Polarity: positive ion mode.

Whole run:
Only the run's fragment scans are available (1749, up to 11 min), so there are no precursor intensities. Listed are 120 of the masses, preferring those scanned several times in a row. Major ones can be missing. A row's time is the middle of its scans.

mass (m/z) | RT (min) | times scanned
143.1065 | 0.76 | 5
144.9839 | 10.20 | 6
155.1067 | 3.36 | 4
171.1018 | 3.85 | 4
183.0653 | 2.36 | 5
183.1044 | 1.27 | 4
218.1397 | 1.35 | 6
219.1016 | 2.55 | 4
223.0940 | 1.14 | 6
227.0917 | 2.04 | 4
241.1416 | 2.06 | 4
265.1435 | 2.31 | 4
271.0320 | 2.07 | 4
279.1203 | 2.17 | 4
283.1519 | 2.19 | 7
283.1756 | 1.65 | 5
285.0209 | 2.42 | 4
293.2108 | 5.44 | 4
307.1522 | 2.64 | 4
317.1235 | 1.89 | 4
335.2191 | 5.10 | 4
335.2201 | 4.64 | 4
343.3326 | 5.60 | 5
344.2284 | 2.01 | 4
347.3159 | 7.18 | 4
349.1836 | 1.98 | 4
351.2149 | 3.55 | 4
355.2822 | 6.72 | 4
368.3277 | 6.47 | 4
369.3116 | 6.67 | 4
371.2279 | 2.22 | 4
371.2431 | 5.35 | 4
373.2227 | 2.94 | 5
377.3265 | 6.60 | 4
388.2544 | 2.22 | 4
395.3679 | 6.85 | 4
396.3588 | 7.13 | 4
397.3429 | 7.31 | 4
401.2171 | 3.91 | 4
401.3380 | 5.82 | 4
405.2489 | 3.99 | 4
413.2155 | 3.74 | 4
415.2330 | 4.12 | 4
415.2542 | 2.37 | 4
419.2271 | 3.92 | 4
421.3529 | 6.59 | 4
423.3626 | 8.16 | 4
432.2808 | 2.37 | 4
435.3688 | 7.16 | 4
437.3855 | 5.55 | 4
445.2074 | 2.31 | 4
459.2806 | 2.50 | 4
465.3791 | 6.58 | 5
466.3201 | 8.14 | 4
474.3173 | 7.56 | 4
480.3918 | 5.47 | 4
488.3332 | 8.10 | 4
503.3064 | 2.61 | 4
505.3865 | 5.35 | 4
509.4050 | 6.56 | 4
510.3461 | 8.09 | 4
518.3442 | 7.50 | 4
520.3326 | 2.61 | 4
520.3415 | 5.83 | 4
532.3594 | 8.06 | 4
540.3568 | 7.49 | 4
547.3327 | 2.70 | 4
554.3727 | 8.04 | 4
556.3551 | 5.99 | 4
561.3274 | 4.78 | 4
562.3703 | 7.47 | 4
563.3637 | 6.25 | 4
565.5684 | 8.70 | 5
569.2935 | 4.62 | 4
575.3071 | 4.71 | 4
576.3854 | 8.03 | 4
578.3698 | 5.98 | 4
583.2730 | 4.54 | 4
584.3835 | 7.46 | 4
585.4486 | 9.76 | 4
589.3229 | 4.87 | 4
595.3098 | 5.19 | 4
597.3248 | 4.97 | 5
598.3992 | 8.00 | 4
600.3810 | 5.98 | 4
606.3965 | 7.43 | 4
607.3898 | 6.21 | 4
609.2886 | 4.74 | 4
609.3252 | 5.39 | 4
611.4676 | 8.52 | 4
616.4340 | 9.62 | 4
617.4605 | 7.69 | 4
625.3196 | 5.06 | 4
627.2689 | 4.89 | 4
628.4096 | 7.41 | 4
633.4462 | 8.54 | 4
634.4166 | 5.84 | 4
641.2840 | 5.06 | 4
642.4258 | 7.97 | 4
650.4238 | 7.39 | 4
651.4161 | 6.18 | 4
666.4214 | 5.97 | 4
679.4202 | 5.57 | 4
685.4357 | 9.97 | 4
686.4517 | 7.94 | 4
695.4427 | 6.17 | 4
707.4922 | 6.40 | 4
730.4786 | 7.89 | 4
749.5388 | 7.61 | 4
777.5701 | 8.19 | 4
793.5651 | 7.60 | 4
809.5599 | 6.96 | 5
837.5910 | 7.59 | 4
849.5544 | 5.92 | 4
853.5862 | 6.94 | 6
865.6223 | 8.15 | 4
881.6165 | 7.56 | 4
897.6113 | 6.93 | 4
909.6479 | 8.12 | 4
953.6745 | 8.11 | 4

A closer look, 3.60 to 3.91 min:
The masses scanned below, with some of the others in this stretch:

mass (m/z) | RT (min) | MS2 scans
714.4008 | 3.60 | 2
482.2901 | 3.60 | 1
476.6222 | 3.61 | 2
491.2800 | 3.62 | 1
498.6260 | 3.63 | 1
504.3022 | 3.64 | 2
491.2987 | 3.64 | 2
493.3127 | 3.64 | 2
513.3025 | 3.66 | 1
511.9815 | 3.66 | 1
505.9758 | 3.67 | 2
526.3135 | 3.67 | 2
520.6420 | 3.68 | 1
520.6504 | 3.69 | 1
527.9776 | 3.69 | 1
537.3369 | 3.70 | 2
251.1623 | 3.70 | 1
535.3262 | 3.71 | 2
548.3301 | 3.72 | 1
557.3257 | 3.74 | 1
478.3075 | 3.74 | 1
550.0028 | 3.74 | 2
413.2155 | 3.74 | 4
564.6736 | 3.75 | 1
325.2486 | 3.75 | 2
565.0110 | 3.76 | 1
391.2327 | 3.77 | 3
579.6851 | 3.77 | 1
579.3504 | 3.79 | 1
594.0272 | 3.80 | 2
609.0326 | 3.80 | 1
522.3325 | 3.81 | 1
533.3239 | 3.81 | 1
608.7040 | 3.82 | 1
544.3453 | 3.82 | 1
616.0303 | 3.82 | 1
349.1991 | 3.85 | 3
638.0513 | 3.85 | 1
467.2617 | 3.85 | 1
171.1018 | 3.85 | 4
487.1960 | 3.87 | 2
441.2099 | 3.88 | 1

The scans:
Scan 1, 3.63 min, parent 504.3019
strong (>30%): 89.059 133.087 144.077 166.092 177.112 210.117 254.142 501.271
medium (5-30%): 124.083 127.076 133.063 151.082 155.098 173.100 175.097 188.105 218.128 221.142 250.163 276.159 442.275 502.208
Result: Ion formula C21H46NO12+; adduct and structure open. A better scan would help confirm this.

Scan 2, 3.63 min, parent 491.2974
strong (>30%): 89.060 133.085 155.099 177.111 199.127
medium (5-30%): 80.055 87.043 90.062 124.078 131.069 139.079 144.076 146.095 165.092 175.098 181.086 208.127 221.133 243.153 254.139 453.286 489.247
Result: Fragments with one fitting formula: 144.076 C5H10N3O2+, 89.060 C4H9O2+, 87.043 C4H7O2+.

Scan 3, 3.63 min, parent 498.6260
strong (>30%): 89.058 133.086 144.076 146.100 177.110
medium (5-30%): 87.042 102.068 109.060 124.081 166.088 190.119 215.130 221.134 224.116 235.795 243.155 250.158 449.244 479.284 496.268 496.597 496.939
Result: Fragments with one fitting formula: 144.076 C5H10N3O2+.

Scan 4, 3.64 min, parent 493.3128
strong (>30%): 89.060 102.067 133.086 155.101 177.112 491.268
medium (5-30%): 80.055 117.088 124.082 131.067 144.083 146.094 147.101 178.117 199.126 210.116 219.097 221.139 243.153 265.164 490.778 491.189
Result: Fragments with one fitting formula: 89.060 C4H9O2+.

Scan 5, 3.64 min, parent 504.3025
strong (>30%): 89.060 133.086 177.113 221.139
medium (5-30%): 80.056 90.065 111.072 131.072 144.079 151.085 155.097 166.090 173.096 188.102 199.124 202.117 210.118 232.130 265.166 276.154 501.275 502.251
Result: Ion formula C21H46NO12+; adduct and structure open. A better scan would help confirm this. Estimated probability 0.91.
Peaks: m/z 265.166 C15H23NO3+• | m/z 221.139 C10H21O5+ | m/z 173.096 C12H13O+ | m/z 131.072 C9H9N+• | m/z 89.060 C4H9O2+

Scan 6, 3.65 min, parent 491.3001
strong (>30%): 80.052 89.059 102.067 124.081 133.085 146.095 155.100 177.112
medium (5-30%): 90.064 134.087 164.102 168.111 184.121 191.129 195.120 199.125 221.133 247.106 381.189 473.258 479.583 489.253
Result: Tentative composition C28H43O7+. A better scan would help confirm this. Estimated probability 0.89.
Peaks: m/z 381.189 C20H29O7+

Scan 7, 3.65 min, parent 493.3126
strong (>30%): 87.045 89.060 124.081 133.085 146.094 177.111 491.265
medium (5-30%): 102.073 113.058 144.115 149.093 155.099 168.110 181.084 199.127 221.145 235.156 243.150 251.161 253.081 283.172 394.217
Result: Fragments with one fitting formula: 89.060 C4H9O2+.

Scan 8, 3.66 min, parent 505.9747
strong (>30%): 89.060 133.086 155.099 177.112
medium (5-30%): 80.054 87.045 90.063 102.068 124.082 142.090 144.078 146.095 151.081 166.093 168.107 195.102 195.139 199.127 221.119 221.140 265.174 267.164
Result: Fragments with one fitting formula: 89.060 C4H9O2+, 87.045 C4H7O2+.

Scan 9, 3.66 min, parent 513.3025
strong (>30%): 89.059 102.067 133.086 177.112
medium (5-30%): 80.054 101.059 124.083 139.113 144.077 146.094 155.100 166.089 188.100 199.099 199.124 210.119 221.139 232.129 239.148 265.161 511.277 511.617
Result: Fragments with one fitting formula: 89.059 C4H9O2+.

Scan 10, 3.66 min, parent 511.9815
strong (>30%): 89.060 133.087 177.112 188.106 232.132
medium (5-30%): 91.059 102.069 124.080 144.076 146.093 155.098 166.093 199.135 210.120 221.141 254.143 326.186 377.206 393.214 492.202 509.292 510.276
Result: Fragments with one fitting formula: 144.076 C5H10N3O2+, 89.060 C4H9O2+.

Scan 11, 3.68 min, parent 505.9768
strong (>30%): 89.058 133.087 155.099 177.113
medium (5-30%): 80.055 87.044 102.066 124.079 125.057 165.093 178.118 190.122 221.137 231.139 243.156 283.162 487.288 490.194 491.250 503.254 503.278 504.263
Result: Fragments with one fitting formula: 102.066 C3H8N3O+, 87.044 C4H7O2+.

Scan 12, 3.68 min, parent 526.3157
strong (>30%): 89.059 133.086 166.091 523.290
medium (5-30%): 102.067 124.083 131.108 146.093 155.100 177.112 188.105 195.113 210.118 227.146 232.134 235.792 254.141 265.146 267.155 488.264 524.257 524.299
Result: Fragments with one fitting formula: 89.059 C4H9O2+.

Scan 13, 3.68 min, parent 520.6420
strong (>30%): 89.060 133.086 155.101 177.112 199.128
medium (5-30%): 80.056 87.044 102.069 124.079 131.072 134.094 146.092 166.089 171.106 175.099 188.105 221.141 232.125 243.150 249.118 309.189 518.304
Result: Fragments with one fitting formula: 146.092 C5H12N3O2+, 89.060 C4H9O2+, 87.044 C4H7O2+.

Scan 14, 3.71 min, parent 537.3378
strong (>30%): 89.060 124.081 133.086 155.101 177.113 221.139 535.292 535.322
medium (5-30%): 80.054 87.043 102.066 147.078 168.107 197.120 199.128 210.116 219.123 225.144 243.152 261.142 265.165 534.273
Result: Tentative composition C27H54O6PS+. A better scan would help confirm this.

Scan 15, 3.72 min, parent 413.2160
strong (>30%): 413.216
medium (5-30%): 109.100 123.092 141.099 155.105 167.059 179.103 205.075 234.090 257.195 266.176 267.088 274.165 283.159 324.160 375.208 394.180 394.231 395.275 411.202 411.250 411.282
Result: Tentative composition C21H33O8+. A better scan would help confirm this.

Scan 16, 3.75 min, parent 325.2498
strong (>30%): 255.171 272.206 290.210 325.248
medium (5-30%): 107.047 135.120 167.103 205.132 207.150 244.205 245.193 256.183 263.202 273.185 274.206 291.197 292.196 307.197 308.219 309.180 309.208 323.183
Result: Tentative composition C18H33N2O3+. A better scan would help confirm this.

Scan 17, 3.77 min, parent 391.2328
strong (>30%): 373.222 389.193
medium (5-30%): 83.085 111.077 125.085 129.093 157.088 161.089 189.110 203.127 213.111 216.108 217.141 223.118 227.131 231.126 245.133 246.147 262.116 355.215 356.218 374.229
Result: Tentative composition C19H35O8+. A better scan would help confirm this.

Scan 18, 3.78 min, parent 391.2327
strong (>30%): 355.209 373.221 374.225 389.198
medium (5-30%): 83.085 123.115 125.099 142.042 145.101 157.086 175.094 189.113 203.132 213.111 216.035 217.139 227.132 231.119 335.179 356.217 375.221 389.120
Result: Tentative composition C19H35O8+. A better scan would help confirm this.

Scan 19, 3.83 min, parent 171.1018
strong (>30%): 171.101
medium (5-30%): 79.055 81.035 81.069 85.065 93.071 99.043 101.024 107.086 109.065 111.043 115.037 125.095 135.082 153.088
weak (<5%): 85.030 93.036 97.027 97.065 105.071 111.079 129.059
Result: Ion formula C9H15O3+; adduct and structure open. A better scan would help confirm this.

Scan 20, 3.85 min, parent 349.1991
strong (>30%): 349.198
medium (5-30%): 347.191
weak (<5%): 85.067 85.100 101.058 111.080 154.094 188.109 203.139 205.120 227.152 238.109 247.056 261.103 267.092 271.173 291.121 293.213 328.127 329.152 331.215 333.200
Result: Tentative composition C20H29O5+. A better scan would help confirm this.

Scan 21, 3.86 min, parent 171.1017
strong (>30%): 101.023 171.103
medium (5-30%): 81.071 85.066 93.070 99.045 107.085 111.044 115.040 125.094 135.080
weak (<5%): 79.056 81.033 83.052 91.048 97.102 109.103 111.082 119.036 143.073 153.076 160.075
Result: Precursor loses 2 H2O to 135.080, C4H8 to 115.040, CH2O2 + H2O to 107.085. Ranked ion formulas (unconfirmed): C9H15O3+ 0.90. Under C9H15O3+: peaks explained: 135.080 C9H11O+, 111.044 C6H7O2+, 107.085 C8H11+, 101.023 C4H5O3+, 99.045 C5H7O2+, 97.102 C7H13+, 93.070 C7H9+, 81.033 C5H5O+.

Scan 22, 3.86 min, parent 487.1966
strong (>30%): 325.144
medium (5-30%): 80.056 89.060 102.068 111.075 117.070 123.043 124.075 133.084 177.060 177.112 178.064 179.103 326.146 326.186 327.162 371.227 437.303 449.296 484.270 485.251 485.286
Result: Tentative composition C26H31O9+. Estimated probability 0.59.
Peaks: m/z 325.144 C20H21O4+ | m/z 117.070 C9H9+ | m/z 89.060 C4H9O2+

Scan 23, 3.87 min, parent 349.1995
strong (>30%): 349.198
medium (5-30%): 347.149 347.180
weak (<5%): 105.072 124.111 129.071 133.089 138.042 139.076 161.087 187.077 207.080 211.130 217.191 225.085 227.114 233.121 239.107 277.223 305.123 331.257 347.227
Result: Unassigned.

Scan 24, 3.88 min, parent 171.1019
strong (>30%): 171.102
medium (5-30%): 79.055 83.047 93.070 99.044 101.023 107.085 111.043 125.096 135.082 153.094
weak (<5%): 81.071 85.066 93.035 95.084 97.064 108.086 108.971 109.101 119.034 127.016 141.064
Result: C9H15O3+; most likely C9H14O3 as [M+H]+. No structure assigned. Estimated probability 0.94.
Peaks: m/z 171.102 C9H15O3+ (precursor) | m/z 125.096 C8H13O+ | m/z 111.043 C6H7O2+ | m/z 109.101 C8H13+ | m/z 107.085 C8H11+ | m/z 101.023 C4H5O3+ | m/z 99.044 C5H7O2+ | m/z 97.064 C6H9O+ | m/z 93.070 C7H9+

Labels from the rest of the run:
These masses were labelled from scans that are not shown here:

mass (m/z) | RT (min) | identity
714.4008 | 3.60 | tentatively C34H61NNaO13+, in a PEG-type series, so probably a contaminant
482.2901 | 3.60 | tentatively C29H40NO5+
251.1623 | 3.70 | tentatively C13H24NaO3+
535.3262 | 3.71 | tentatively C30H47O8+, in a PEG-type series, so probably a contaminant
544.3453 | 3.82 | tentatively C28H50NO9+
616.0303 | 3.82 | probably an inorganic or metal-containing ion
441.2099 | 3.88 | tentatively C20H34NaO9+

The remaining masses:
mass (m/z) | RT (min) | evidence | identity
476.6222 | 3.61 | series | probably a PEG-type polymer or detergent, one of a series with steps of C2H4O
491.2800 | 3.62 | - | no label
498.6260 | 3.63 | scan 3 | no label
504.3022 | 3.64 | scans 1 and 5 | probably C21H46NO12+
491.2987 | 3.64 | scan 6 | tentatively C28H43O7+, in a PEG-type series, so probably a contaminant
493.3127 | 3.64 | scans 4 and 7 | no label
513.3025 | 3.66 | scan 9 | no label
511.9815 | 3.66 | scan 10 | no label
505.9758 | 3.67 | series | probably a PEG-type polymer or detergent, one of a series with steps of C2H4O
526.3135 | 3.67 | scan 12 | no label
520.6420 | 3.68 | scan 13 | no label
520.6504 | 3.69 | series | probably a PEG-type polymer or detergent, one of a series with steps of C2H4O
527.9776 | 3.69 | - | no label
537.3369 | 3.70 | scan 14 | tentatively C27H54O6PS+
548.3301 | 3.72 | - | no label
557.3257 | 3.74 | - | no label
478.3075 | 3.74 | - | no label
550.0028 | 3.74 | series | probably a PEG-type polymer or detergent, one of a series with steps of C2H4O
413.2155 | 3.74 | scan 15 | tentatively C21H33O8+
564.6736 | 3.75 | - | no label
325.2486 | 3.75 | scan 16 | tentatively C18H33N2O3+
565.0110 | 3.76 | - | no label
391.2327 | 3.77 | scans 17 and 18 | tentatively C19H35O8+
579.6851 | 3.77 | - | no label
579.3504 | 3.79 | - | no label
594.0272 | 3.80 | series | probably a PEG-type polymer or detergent, one of a series with steps of C2H4O
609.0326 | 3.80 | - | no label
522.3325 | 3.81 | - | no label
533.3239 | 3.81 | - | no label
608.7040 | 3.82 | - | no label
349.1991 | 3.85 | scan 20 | tentatively C20H29O5+
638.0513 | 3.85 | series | probably a PEG-type polymer or detergent, one of a series with steps of C2H4O
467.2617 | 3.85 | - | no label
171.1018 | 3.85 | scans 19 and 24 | probably C9H14O3 [M+H]+
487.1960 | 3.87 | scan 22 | tentatively C26H31O9+